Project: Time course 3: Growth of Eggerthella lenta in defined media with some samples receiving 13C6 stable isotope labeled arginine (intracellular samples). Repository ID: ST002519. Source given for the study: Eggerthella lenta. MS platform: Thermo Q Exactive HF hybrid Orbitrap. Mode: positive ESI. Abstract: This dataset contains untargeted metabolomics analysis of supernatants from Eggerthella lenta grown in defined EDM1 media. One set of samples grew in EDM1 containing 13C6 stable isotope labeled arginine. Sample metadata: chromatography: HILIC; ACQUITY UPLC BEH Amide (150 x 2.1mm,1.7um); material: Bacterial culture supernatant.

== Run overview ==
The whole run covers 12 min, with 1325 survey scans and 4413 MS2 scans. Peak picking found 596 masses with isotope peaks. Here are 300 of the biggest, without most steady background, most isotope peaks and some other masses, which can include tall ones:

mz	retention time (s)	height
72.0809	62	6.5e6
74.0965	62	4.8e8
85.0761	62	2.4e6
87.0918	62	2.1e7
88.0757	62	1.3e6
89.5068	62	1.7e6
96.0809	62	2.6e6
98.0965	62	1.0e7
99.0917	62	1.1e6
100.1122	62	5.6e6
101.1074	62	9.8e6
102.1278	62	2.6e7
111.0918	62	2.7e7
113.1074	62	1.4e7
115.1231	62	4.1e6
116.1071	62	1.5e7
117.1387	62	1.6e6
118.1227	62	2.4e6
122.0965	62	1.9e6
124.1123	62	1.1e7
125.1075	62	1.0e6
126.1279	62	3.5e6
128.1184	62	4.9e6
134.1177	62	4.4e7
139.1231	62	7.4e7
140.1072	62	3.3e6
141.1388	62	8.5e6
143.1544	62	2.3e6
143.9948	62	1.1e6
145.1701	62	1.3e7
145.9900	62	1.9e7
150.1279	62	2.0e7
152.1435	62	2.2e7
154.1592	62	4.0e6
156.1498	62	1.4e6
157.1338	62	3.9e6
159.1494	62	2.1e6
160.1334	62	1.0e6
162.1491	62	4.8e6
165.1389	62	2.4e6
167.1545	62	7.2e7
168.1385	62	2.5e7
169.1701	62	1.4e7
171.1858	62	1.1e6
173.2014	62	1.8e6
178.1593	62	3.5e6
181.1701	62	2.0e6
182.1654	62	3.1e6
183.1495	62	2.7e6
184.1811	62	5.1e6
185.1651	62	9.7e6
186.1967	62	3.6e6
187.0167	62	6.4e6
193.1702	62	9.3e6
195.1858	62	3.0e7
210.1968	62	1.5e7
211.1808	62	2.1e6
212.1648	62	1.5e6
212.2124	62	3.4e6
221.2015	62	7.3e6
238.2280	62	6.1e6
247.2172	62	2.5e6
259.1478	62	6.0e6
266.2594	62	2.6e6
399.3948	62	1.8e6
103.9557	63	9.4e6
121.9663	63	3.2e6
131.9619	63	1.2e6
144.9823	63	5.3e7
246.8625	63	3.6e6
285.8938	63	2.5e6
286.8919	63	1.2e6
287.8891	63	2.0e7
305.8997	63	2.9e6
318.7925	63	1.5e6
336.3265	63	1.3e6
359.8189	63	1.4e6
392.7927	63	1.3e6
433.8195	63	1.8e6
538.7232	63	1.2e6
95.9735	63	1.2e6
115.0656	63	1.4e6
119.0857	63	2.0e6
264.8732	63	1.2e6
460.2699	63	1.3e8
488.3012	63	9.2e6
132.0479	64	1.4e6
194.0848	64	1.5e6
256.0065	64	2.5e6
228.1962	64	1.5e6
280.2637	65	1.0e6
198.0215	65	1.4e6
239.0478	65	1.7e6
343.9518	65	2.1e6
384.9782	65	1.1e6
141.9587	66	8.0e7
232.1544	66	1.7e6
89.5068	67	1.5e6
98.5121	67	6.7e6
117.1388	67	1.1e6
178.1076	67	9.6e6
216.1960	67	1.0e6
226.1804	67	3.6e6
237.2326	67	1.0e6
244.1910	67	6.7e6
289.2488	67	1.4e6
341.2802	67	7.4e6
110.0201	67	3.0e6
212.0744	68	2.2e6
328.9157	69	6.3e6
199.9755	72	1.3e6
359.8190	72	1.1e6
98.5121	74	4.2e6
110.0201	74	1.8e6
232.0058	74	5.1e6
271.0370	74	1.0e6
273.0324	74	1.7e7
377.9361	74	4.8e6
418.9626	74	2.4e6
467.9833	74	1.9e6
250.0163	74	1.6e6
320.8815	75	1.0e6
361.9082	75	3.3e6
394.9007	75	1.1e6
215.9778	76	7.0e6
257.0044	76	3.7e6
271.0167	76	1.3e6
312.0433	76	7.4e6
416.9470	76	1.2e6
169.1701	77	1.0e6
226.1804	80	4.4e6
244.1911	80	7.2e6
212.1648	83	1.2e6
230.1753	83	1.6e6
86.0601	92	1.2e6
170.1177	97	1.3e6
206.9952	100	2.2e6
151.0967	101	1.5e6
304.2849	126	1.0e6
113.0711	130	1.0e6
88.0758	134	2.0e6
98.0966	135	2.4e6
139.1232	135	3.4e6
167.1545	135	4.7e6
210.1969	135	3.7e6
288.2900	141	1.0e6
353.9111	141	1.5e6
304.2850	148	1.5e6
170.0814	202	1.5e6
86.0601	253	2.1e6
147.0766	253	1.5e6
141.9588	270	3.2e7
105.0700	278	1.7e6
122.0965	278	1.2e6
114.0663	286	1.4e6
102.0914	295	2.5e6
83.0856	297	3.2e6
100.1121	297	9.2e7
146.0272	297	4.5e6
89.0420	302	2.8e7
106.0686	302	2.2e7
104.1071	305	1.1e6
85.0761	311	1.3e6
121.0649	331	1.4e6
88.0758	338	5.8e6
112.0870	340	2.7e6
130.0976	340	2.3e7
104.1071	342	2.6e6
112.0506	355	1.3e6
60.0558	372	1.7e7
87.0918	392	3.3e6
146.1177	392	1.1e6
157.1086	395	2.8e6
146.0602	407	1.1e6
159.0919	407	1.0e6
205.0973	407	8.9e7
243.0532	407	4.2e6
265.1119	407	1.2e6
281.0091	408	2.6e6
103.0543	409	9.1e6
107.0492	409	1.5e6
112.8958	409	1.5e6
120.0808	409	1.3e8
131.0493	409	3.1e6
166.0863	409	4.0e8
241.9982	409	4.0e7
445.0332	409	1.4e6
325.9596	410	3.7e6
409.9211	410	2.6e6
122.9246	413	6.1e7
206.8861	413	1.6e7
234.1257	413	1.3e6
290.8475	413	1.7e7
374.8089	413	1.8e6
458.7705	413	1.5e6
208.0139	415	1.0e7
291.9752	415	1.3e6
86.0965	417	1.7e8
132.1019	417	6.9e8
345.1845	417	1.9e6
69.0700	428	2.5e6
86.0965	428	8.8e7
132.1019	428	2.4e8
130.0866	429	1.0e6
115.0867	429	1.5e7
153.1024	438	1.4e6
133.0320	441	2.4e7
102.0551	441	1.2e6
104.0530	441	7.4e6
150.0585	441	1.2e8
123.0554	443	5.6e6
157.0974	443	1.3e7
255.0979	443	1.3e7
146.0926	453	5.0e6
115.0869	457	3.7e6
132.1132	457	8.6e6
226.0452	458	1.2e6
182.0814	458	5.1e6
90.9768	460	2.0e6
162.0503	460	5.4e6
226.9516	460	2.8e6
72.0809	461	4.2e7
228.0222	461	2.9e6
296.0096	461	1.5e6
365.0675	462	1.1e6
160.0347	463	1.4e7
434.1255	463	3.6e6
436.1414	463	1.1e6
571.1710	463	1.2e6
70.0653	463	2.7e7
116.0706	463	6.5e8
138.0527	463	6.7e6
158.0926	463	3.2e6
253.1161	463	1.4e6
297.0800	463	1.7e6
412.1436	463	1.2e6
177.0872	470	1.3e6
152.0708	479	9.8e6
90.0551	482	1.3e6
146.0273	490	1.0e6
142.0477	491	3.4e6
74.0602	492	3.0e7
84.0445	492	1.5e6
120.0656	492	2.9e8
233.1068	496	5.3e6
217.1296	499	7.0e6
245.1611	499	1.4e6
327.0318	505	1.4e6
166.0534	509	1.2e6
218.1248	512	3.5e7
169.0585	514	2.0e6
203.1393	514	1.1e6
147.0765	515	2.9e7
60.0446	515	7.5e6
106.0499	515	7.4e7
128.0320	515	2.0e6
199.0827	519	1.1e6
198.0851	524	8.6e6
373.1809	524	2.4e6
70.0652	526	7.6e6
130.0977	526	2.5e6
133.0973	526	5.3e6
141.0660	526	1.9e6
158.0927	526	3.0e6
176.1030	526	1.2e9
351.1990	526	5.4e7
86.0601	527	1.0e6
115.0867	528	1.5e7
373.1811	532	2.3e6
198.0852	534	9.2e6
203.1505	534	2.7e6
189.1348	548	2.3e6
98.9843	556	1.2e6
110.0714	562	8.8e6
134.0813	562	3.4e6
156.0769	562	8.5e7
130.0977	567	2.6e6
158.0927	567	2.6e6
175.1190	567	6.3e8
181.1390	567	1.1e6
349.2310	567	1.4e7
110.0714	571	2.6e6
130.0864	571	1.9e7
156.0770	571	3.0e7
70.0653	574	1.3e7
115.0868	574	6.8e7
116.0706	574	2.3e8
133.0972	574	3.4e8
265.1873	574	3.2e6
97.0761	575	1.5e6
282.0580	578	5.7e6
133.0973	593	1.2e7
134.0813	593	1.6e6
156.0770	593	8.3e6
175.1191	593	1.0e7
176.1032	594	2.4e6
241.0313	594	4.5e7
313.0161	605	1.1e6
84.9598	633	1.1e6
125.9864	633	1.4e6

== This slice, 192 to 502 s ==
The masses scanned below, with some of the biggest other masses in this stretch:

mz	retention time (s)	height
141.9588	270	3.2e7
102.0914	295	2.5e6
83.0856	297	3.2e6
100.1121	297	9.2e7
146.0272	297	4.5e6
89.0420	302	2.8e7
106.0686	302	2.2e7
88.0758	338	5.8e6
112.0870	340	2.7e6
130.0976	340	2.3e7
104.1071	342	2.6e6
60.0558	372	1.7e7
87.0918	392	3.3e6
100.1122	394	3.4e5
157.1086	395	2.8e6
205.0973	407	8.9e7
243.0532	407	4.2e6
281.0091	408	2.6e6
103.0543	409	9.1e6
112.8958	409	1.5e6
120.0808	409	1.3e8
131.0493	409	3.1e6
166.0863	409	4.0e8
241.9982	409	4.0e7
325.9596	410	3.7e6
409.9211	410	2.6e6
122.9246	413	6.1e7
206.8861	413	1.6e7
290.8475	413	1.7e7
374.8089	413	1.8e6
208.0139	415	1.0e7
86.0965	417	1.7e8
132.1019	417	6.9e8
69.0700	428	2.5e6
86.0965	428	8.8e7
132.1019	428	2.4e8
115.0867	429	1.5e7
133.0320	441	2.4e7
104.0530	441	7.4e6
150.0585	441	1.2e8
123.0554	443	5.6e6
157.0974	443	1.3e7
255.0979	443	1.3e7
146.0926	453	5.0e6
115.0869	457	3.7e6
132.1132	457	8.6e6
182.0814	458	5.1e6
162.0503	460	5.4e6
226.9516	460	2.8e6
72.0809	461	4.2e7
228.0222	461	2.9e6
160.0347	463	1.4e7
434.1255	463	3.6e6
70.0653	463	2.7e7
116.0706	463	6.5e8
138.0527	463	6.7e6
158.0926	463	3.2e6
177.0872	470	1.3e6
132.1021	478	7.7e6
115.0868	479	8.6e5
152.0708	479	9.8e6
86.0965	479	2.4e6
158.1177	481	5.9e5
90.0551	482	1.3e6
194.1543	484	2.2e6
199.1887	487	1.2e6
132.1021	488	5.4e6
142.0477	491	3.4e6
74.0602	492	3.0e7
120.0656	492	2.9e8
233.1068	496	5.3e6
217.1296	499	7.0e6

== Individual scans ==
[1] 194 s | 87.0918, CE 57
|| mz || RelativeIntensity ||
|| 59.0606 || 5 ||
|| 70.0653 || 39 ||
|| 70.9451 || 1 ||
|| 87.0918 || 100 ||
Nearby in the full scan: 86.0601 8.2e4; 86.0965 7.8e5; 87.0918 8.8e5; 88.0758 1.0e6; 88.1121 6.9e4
C4H11N2+; most likely C4H10N2 as [M+H]+. No structure assigned. (p = 0.77).
Peaks: 87.0918 = precursor; 70.0653 = C4H8N+ (loss of NH3); 59.0606 = C2H7N2+ (loss of C2H4)

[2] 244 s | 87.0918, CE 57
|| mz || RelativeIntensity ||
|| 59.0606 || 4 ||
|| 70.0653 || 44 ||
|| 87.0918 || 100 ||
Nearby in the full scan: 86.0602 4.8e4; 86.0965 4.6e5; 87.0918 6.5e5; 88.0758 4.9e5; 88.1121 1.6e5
C4H11N2+; most likely C4H10N2 as [M+H]+. No structure assigned. (p = 0.77).
Peaks: 87.0918 = precursor; 70.0653 = C4H8N+ (loss of NH3); 59.0606 = C2H7N2+ (loss of C2H4)

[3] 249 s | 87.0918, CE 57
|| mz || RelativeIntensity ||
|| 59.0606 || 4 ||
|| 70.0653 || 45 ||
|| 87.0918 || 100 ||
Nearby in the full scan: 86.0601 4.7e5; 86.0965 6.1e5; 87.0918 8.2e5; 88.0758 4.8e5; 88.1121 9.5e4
C4H11N2+; most likely C4H10N2 as [M+H]+. No structure assigned. (p = 0.95).
Ranked candidates for C4H10N2 [M+H]+: Piperazine, C1CNCCN1 (35%); pyrrolidin-3-amine, NC1CCNC1 (20%); other (45%)
Peaks: 87.0918 = precursor; 70.0653 = C4H8N+ (loss of NH3); 59.0606 = C2H7N2+ (loss of C2H4)

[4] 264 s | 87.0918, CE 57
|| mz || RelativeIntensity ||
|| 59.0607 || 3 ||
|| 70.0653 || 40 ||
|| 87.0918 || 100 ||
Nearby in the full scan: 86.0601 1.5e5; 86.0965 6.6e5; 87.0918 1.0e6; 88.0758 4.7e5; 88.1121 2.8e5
C4H11N2+; most likely C4H10N2 as [M+H]+. No structure assigned. (p = 0.97).
Ranked candidates for C4H10N2 [M+H]+: Piperazine, C1CNCCN1 (15%); pyrrolidin-3-amine, NC1CCNC1 (9%); butanimidamide, CCCC(=N)N (5%); other (71%)
Peaks: 87.0918 = precursor; 70.0653 = C4H8N+ (loss of NH3); 59.0607 = C2H7N2+ (loss of C2H4)

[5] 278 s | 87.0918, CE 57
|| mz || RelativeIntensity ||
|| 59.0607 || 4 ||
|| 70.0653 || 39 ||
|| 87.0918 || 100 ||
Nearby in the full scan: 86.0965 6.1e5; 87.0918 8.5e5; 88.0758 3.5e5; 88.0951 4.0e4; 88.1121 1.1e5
C4H11N2+; most likely C4H10N2 as [M+H]+. No structure assigned. (p = 0.84).
Peaks: 87.0918 = precursor; 70.0653 = C4H8N+ (loss of NH3); 59.0607 = C2H7N2+ (loss of C2H4)

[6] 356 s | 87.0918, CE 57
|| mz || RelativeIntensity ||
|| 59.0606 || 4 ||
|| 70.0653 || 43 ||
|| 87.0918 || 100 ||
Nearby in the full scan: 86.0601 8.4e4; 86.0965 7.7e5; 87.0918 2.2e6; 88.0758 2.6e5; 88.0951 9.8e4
C4H11N2+; most likely C4H10N2 as [M+H]+. No structure assigned. (p = 0.88).
Peaks: 87.0918 = precursor; 70.0653 = C4H8N+ (loss of NH3); 59.0606 = C2H7N2+ (loss of C2H4)

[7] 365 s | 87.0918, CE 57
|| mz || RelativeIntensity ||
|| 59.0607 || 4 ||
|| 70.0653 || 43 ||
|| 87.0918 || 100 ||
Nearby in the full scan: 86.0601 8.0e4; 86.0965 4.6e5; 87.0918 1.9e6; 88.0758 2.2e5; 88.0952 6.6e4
C4H11N2+; most likely C4H10N2 as [M+H]+. No structure assigned. (p = 0.85).
Peaks: 87.0918 = precursor; 70.0653 = C4H8N+ (loss of NH3); 59.0607 = C2H7N2+ (loss of C2H4)

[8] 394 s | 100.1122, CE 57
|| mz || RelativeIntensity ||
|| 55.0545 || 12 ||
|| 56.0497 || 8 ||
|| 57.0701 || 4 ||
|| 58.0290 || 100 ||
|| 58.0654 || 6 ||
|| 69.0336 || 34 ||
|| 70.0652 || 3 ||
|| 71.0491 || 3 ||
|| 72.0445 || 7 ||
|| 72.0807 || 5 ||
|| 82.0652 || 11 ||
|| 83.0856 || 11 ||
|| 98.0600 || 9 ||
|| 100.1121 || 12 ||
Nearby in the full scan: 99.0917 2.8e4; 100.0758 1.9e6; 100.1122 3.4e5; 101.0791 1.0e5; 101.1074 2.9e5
Ion formula C6H14N+; adduct and structure open. The spectrum may be mixed.

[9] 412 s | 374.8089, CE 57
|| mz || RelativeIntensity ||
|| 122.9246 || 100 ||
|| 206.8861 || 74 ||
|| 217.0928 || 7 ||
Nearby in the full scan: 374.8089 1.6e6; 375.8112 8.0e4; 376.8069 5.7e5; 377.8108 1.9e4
Reads as inorganic or metal-containing ion. (p = 0.65)

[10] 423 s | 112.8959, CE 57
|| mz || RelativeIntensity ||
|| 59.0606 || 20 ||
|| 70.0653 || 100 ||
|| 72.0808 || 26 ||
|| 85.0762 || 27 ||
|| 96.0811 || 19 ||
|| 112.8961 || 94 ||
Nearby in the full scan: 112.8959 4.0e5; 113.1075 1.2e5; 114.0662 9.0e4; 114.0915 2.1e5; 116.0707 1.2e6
No formula scored well. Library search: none.

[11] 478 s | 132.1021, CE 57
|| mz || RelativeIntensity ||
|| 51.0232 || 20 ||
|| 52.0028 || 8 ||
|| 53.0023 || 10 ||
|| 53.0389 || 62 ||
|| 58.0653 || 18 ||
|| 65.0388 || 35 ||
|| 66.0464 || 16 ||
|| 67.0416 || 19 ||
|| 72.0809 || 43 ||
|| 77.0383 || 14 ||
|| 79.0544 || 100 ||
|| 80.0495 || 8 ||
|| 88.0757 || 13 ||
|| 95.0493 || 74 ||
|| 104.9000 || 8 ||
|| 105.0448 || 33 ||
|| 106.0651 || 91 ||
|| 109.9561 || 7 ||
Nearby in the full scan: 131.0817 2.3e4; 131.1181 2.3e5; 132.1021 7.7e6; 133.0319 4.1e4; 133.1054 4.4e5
Ion formula C6H14NO2+; adduct and structure open. (p = 1.00).
Peaks: 88.0757 = C4H10NO+ (loss of C2H4O); 80.0495 = C5H6N+; 79.0544 = C6H7+ (loss of 2 H2O + NH3); 72.0809 = C4H10N+ (loss of C2H4O2); 65.0388 = C5H5+; 58.0653 = C3H8N+ (loss of C3H6O2); 53.0389 = C4H5+; 53.0023 = C3HO+; 51.0232 = C4H3+

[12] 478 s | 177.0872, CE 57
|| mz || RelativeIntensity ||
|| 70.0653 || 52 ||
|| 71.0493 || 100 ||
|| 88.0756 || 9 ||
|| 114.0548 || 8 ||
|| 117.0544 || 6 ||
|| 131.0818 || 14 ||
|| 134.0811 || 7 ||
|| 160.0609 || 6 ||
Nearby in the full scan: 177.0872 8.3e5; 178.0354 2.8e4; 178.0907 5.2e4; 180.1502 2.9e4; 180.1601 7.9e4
C6H13N2O4+; most likely C6H12N2O4 as [M+H]+. No structure assigned. (p = 0.89).
Ranked candidates for C6H12N2O4 [M+H]+: NC(=O)OCCCC(N)C(=O)O (in silico) (14%); 5-(carbamoylamino)-2-hydroxypentanoic acid, NC(=O)NCCCC(O)C(=O)O (in silico) (9%); other (77%)
Peaks: 160.0609 = C6H10NO4+ (loss of NH3); 134.0811 = C5H12NO3+ (loss of HNCO); 131.0818 = C5H11N2O2+ (loss of CH2O2); 117.0544 = C5H9O3+ (loss of CH4N2O); 114.0548 = C5H8NO2+ (loss of CH5NO2); 88.0756 = C4H10NO+ (loss of C2H3NO3); 71.0493 = C4H7O+; 70.0653 = C4H8N+

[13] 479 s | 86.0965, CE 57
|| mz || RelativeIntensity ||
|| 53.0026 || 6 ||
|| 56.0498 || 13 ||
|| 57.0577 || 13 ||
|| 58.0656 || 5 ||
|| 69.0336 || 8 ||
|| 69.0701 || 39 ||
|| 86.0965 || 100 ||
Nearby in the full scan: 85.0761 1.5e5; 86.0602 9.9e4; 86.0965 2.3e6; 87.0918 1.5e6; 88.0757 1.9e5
Ion formula C5H12N+; adduct and structure open. (p = 1.00).
Peaks: 86.0965 = precursor; 69.0701 = C5H9+ (loss of NH3); 58.0656 = C3H8N+ (loss of C2H4); 56.0498 = C3H6N+ (loss of C2H6)

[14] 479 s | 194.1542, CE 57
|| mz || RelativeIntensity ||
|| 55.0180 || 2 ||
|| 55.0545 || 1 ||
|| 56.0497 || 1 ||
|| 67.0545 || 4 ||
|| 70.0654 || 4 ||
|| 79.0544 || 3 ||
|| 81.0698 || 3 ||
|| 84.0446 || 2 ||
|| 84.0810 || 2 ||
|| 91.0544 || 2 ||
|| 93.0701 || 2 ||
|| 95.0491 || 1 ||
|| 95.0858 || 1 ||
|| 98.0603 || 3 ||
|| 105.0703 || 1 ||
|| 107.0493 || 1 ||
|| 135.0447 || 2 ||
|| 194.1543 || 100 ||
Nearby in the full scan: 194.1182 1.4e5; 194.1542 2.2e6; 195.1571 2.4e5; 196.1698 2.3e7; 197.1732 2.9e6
C12H20NO+; most likely C12H19NO as [M+H]+. No structure assigned. (p = 0.86).
Ranked candidates for C12H19NO [M+H]+: 1-azatricyclo[7.3.1.05,13]tridecan-2-one, O=C1CCC2CCCC3CCCN1C32 (15%); 4-methyl-9-azatricyclo[7.3.0.03,5]dodecan-8-one, CC1C2CCC(=O)N3CCCC3CC12 (6%); C=CCC1CCCC(=O)N2CCCC12 (5%); other (74%)
Peaks: 194.1543 = precursor; 107.0493 = C7H7O+ (loss of C5H13N); 105.0703 = C8H9+ (loss of C4H11NO); 98.0603 = C5H8NO+ (loss of C7H12); 95.0858 = C7H11+ (loss of C5H9NO); 95.0491 = C6H7O+ (loss of C6H13N); 93.0701 = C7H9+; 91.0544 = C7H7+; 84.0810 = C5H10N+; 84.0446 = C4H6NO+; 81.0698 = C6H9+; 79.0544 = C6H7+; 70.0654 = C4H8N+; 67.0545 = C5H7+; 56.0497 = C3H6N+; 55.0545 = C4H7+; 55.0180 = C3H3O+

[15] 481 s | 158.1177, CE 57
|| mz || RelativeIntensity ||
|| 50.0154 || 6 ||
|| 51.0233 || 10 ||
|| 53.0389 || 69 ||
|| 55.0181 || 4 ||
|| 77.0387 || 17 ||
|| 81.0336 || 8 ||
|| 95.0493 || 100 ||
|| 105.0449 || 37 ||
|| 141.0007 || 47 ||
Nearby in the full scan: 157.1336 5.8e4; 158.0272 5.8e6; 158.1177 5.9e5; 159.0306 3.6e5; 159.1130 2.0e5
Ion formula C8H16NO2+; adduct and structure open. (p = 0.98).
Peaks: 95.0493 = C6H7O+; 81.0336 = C5H5O+; 77.0387 = C6H5+; 53.0389 = C4H5+; 51.0233 = C4H3+

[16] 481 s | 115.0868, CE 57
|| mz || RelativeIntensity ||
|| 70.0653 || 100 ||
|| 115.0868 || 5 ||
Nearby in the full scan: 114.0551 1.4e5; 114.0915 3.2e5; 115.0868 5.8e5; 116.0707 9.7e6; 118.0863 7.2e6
Ion formula C5H11N2O+; adduct and structure open. (p = 1.00).
Ranked candidates: 3-aminopiperidin-2-one, NC1CCCNC1=O as [M+H]+ (34%); Ornithine, NCCCC(N)C(=O)O as [M+H-H2O]+ (28%); prolinamide, NC(=O)C1CCCN1 as [M+H]+ (7%); other (31%)
Peaks: 115.0868 = precursor; 70.0653 = C4H8N+ (loss of CH3NO)

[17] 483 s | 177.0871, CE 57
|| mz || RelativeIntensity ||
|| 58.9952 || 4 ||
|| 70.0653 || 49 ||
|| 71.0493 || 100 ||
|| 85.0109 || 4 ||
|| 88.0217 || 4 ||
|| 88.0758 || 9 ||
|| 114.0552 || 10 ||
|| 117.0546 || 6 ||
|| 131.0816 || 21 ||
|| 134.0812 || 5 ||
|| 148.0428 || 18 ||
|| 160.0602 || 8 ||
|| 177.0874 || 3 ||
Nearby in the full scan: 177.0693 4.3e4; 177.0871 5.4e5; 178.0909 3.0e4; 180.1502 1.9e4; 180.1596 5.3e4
C6H13N2O4+; most likely C6H12N2O4 as [M+H]+. No structure assigned. (p = 0.88).
Ranked candidates for C6H12N2O4 [M+H]+: NC(=O)OCCCC(N)C(=O)O (in silico) (14%); 5-(carbamoylamino)-2-hydroxypentanoic acid, NC(=O)NCCCC(O)C(=O)O (in silico) (9%); other (77%)
Peaks: 177.0874 = precursor; 160.0602 = C6H10NO4+ (loss of NH3); 134.0812 = C5H12NO3+ (loss of HNCO); 131.0816 = C5H11N2O2+ (loss of CH2O2); 117.0546 = C5H9O3+ (loss of CH4N2O); 114.0552 = C5H8NO2+ (loss of CH5NO2); 88.0758 = C4H10NO+ (loss of C2H3NO3); 71.0493 = C4H7O+; 70.0653 = C4H8N+

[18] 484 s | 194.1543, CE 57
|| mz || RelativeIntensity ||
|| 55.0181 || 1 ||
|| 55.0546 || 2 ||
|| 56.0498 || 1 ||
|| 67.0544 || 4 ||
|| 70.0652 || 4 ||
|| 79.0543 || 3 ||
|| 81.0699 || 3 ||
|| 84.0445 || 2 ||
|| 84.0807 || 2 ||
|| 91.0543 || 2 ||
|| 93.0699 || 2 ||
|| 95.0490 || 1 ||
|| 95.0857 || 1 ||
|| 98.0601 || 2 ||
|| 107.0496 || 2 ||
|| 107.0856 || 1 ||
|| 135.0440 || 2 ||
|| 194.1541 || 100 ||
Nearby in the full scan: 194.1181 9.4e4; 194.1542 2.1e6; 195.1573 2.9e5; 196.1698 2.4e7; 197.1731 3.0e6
C12H20NO+; most likely C12H19NO as [M+H]+. No structure assigned. (p = 0.85).
Ranked candidates for C12H19NO [M+H]+: 1-azatricyclo[7.3.1.05,13]tridecan-2-one, O=C1CCC2CCCC3CCCN1C32 (15%); 4-methyl-9-azatricyclo[7.3.0.03,5]dodecan-8-one, CC1C2CCC(=O)N3CCCC3CC12 (6%); C=CCC1CCCC(=O)N2CCCC12 (5%); other (74%)
Peaks: 194.1541 = precursor; 107.0856 = C8H11+ (loss of C4H9NO); 107.0496 = C7H7O+ (loss of C5H13N); 98.0601 = C5H8NO+ (loss of C7H12); 95.0857 = C7H11+ (loss of C5H9NO); 95.0490 = C6H7O+ (loss of C6H13N); 93.0699 = C7H9+; 91.0543 = C7H7+; 84.0807 = C5H10N+; 84.0445 = C4H6NO+; 81.0699 = C6H9+; 79.0543 = C6H7+; 70.0652 = C4H8N+; 67.0544 = C5H7+; 56.0498 = C3H6N+; 55.0546 = C4H7+; 55.0181 = C3H3O+

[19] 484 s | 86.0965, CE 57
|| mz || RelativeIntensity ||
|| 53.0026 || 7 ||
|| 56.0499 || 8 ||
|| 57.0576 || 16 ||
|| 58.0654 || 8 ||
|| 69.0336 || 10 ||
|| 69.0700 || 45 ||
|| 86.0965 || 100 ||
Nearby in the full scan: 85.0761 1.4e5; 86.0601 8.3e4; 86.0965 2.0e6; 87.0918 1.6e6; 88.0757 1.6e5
Ion formula C5H12N+; adduct and structure open. (p = 1.00).
Peaks: 86.0965 = precursor; 69.0700 = C5H9+ (loss of NH3); 58.0654 = C3H8N+ (loss of C2H4); 56.0499 = C3H6N+ (loss of C2H6)

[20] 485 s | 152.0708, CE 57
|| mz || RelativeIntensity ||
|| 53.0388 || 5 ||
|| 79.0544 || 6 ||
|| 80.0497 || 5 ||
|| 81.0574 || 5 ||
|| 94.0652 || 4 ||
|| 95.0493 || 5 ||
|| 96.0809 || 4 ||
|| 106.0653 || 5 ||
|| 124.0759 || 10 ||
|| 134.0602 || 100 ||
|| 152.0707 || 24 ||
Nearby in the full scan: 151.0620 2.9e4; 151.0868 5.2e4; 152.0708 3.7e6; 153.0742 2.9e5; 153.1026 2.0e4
Ion formula C8H10NO2+; adduct and structure open. (p = 1.00).
Peaks: 152.0707 = precursor; 134.0602 = C8H8NO+ (loss of H2O); 124.0759 = C7H10NO+ (loss of CO); 106.0653 = C7H8N+ (loss of CH2O2); 95.0493 = C6H7O+ (loss of C2H3NO); 80.0497 = C5H6N+ (loss of C3H4O2); 79.0544 = C6H7+ (loss of C2H3NO2); 53.0388 = C4H5+ (loss of C4H5NO2)

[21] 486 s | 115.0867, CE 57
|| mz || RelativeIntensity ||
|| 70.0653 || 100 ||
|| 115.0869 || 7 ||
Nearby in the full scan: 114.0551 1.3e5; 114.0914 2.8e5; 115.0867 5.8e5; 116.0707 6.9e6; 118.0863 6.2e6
Ion formula C5H11N2O+; adduct and structure open. (p = 1.00).
Ranked candidates: 3-aminopiperidin-2-one, NC1CCCNC1=O as [M+H]+ (34%); Ornithine, NCCCC(N)C(=O)O as [M+H-H2O]+ (28%); prolinamide, NC(=O)C1CCCN1 as [M+H]+ (7%); other (31%)
Peaks: 115.0869 = precursor; 70.0653 = C4H8N+ (loss of CH3NO)

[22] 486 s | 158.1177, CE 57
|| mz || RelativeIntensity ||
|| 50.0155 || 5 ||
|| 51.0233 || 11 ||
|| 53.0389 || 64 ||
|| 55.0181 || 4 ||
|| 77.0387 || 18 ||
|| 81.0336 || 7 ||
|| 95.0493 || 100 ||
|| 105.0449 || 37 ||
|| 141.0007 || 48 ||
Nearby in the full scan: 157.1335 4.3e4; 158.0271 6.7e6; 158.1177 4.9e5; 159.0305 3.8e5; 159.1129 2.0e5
Ion formula C8H16NO2+; adduct and structure open. (p = 0.98).
Peaks: 95.0493 = C6H7O+; 81.0336 = C5H5O+; 77.0387 = C6H5+; 53.0389 = C4H5+; 51.0233 = C4H3+

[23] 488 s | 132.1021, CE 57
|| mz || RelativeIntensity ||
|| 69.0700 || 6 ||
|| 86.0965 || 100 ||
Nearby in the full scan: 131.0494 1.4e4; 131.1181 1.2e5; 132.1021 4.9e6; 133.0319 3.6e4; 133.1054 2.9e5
[M+H]+ of C6H13NO2; a weak lead is Isoleucine, CCC(C)C(N)C(=O)O or something close to it. (p = 0.53). Likely class: Carboxylic acids and derivatives.
Peaks: 86.0965 = C5H12N+ (loss of CH2O2); 69.0700 = C5H9+ (loss of CH5NO2)

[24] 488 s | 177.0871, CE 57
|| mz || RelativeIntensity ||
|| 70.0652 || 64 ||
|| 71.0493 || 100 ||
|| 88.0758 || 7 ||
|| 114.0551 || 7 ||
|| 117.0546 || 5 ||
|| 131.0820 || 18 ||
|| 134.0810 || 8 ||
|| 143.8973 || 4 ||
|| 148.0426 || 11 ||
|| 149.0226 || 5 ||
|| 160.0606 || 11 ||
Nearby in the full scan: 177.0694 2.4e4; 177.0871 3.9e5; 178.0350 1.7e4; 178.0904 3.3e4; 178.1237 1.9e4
C6H13N2O4+; most likely C6H12N2O4 as [M+H]+. No structure assigned. (p = 0.89).
Ranked candidates for C6H12N2O4 [M+H]+: NC(=O)OCCCC(N)C(=O)O (in silico) (14%); 5-(carbamoylamino)-2-hydroxypentanoic acid, NC(=O)NCCCC(O)C(=O)O (in silico) (9%); other (77%)
Peaks: 160.0606 = C6H10NO4+ (loss of NH3); 134.0810 = C5H12NO3+ (loss of HNCO); 131.0820 = C5H11N2O2+ (loss of CH2O2); 117.0546 = C5H9O3+ (loss of CH4N2O); 114.0551 = C5H8NO2+ (loss of CH5NO2); 88.0758 = C4H10NO+ (loss of C2H3NO3); 71.0493 = C4H7O+; 70.0652 = C4H8N+

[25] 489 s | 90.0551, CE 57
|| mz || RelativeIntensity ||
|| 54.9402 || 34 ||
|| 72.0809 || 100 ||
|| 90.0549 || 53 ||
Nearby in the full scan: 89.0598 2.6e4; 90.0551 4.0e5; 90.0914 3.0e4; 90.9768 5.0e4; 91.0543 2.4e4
Ion formula C3H8NO2+; adduct and structure open. This scan alone may not settle the call. Much of the strong signal is not assigned to this ion.

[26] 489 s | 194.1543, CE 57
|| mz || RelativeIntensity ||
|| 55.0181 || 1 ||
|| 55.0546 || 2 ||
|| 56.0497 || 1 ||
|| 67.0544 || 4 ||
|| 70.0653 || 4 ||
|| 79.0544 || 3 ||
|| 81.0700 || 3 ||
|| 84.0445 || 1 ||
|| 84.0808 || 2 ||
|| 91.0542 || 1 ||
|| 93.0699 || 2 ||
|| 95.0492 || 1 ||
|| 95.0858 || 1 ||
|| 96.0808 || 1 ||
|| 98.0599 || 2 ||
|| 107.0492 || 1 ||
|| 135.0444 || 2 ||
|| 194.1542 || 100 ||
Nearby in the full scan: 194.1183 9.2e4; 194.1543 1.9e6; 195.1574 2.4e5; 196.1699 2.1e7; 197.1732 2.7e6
C12H20NO+; most likely C12H19NO as [M+H]+. No structure assigned. (p = 0.86).
Ranked candidates for C12H19NO [M+H]+: 1-azatricyclo[7.3.1.05,13]tridecan-2-one, O=C1CCC2CCCC3CCCN1C32 (15%); 4-methyl-9-azatricyclo[7.3.0.03,5]dodecan-8-one, CC1C2CCC(=O)N3CCCC3CC12 (6%); C=CCC1CCCC(=O)N2CCCC12 (5%); other (74%)
Peaks: 194.1542 = precursor; 107.0492 = C7H7O+ (loss of C5H13N); 98.0599 = C5H8NO+ (loss of C7H12); 96.0808 = C6H10N+ (loss of C6H10O); 95.0858 = C7H11+ (loss of C5H9NO); 95.0492 = C6H7O+ (loss of C6H13N); 93.0699 = C7H9+; 91.0542 = C7H7+; 84.0808 = C5H10N+; 84.0445 = C4H6NO+; 81.0700 = C6H9+; 79.0544 = C6H7+; 70.0653 = C4H8N+; 67.0544 = C5H7+; 56.0497 = C3H6N+; 55.0546 = C4H7+; 55.0181 = C3H3O+

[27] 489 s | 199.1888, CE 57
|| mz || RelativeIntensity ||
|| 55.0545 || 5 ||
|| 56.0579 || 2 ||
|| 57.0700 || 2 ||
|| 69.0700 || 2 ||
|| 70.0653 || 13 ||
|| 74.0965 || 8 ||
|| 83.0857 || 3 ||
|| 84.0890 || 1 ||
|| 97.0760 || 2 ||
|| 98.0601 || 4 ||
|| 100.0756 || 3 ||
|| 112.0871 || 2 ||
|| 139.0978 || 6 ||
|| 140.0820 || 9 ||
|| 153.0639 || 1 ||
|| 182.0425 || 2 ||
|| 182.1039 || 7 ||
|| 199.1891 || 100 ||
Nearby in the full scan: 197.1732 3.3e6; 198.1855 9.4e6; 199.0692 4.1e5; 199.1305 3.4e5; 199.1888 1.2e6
Small ions: 74.0965 C4H12N+. No formula scored well. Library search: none.

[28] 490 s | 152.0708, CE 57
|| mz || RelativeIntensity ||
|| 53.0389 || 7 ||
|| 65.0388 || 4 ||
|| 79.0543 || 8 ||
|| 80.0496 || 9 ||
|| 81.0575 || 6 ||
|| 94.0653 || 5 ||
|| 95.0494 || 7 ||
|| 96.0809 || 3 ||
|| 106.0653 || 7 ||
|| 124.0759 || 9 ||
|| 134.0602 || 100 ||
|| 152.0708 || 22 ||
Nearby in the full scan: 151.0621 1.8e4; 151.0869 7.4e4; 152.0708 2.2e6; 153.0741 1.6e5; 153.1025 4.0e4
Ion formula C8H10NO2+; adduct and structure open. (p = 1.00).
Peaks: 152.0708 = precursor; 134.0602 = C8H8NO+ (loss of H2O); 124.0759 = C7H10NO+ (loss of CO); 106.0653 = C7H8N+ (loss of CH2O2); 95.0494 = C6H7O+ (loss of C2H3NO); 94.0653 = C6H8N+ (loss of C2H2O2); 80.0496 = C5H6N+ (loss of C3H4O2); 79.0543 = C6H7+ (loss of C2H3NO2); 53.0389 = C4H5+ (loss of C4H5NO2)

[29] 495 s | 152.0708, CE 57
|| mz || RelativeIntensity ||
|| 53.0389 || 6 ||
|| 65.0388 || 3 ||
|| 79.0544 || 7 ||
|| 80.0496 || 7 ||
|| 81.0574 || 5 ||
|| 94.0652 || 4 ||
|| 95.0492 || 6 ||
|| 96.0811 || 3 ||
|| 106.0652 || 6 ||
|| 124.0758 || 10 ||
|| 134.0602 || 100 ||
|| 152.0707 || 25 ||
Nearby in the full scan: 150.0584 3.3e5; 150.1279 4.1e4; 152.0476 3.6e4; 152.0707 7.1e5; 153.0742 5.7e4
Ion formula C8H10NO2+; adduct and structure open. (p = 1.00).
Peaks: 152.0707 = precursor; 134.0602 = C8H8NO+ (loss of H2O); 124.0758 = C7H10NO+ (loss of CO); 106.0652 = C7H8N+ (loss of CH2O2); 95.0492 = C6H7O+ (loss of C2H3NO); 94.0652 = C6H8N+ (loss of C2H2O2); 80.0496 = C5H6N+ (loss of C3H4O2); 79.0544 = C6H7+ (loss of C2H3NO2); 53.0389 = C4H5+ (loss of C4H5NO2)

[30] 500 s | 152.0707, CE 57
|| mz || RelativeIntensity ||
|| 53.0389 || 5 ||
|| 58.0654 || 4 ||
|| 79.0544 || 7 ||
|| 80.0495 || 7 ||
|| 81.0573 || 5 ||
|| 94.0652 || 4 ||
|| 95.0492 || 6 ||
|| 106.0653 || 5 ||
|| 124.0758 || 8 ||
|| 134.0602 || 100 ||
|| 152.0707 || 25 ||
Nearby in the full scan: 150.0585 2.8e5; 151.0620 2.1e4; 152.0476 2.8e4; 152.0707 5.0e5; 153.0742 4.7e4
Ion formula C8H10NO2+; adduct and structure open. (p = 1.00).
Peaks: 152.0707 = precursor; 134.0602 = C8H8NO+ (loss of H2O); 124.0758 = C7H10NO+ (loss of CO); 106.0653 = C7H8N+ (loss of CH2O2); 95.0492 = C6H7O+ (loss of C2H3NO); 80.0495 = C5H6N+ (loss of C3H4O2); 79.0544 = C6H7+ (loss of C2H3NO2); 53.0389 = C4H5+ (loss of C4H5NO2)

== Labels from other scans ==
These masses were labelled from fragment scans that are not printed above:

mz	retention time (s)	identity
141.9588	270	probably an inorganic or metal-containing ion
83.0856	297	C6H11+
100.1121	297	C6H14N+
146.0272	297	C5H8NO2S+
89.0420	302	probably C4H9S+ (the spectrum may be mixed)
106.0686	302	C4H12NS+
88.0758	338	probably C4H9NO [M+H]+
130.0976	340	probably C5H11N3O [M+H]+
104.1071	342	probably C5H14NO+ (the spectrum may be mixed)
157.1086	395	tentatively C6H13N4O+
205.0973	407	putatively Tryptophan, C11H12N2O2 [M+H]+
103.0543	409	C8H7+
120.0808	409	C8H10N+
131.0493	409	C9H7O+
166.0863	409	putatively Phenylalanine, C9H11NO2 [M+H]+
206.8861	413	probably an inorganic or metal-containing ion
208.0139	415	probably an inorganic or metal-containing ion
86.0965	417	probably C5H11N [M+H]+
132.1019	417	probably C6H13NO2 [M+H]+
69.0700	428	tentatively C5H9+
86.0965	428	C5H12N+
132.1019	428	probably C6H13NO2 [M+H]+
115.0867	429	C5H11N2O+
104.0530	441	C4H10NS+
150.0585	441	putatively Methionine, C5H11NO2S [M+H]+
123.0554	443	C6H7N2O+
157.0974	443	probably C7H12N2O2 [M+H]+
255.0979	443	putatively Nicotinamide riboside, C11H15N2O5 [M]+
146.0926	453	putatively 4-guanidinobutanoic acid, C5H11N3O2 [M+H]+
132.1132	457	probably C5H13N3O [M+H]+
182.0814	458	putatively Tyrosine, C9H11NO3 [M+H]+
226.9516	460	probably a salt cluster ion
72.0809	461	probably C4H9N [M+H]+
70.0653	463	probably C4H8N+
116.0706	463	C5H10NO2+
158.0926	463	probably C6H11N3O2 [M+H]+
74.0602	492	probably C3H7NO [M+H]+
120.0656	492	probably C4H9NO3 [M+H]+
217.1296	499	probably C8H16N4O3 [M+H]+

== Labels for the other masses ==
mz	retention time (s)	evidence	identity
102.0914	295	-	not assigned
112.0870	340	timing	probably [M+H-H2O]+ of the molecule that gives 130.0976 (C5H11N3O)
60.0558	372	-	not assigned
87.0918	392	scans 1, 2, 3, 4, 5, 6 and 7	probably C4H10N2 [M+H]+
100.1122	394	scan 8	probably C6H14N+ (the spectrum may be mixed)
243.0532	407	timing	probably [M+K]+ of the molecule that gives 205.0973 (putatively Tryptophan)
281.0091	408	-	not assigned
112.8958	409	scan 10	not assigned
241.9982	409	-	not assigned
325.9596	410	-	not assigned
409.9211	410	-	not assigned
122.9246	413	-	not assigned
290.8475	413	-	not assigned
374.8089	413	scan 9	probably an inorganic or metal-containing ion
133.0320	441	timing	probably [M+H-NH3]+ of the molecule that gives 150.0585 (putatively Methionine)
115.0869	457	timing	probably [M+H-NH3]+ of the molecule that gives 132.1132 (C5H13N3O)
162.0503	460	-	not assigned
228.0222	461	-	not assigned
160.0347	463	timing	probably [M+2Na-H]+ of the molecule that gives 116.0706 (C5H9NO2)
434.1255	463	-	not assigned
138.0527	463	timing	probably [M+Na]+ of the molecule that gives 116.0706 (C5H9NO2)
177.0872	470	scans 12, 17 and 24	probably C6H12N2O4 [M+H]+
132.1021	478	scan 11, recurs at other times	C6H14NO2+ (perhaps background, or a peak's tail)
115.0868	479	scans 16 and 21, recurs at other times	C5H11N2O+ (perhaps background, or a peak's tail)
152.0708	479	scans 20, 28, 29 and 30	C8H10NO2+
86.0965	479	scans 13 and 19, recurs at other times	C5H12N+ (perhaps background, or a peak's tail)
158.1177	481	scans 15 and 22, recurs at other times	C8H16NO2+ (perhaps background, or a peak's tail)
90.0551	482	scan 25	probably C3H8NO2+ (the spectrum may be mixed)
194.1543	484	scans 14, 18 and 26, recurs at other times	probably C12H19NO [M+H]+ (perhaps background, or a peak's tail)
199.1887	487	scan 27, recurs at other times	not assigned (perhaps background, or a peak's tail)
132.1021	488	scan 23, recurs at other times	tentatively Isoleucine or an isomer, C6H13NO2 [M+H]+ (perhaps background, or a peak's tail)
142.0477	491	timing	probably [M+Na]+ of the molecule that gives 120.0656 (C4H9NO3)
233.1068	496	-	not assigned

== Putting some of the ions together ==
- At 340 s, 2 masses probably come from one molecule, C5H11N3O: 130.0976 [M+H]+ and 112.0870 [M+H-H2O]+.
- At 407 s, 2 masses probably come from one molecule, putatively Tryptophan (C11H12N2O2): 205.0973 [M+H]+ and 243.0532 [M+K]+.
- At 441 s, 2 masses probably come from one molecule, putatively Methionine (C5H11NO2S): 150.0585 [M+H]+ and 133.0320 [M+H-NH3]+.
- At 457 s, 2 masses probably come from one molecule, C5H13N3O: 132.1132 [M+H]+ and 115.0869 [M+H-NH3]+.
- At 463 s, 3 masses probably come from one molecule, C5H9NO2: 116.0706 [M+H]+, 138.0527 [M+Na]+ and 160.0347 [M+2Na-H]+.
- At 492 s, 2 masses probably come from one molecule, C4H9NO3: 120.0656 [M+H]+ and 142.0477 [M+Na]+.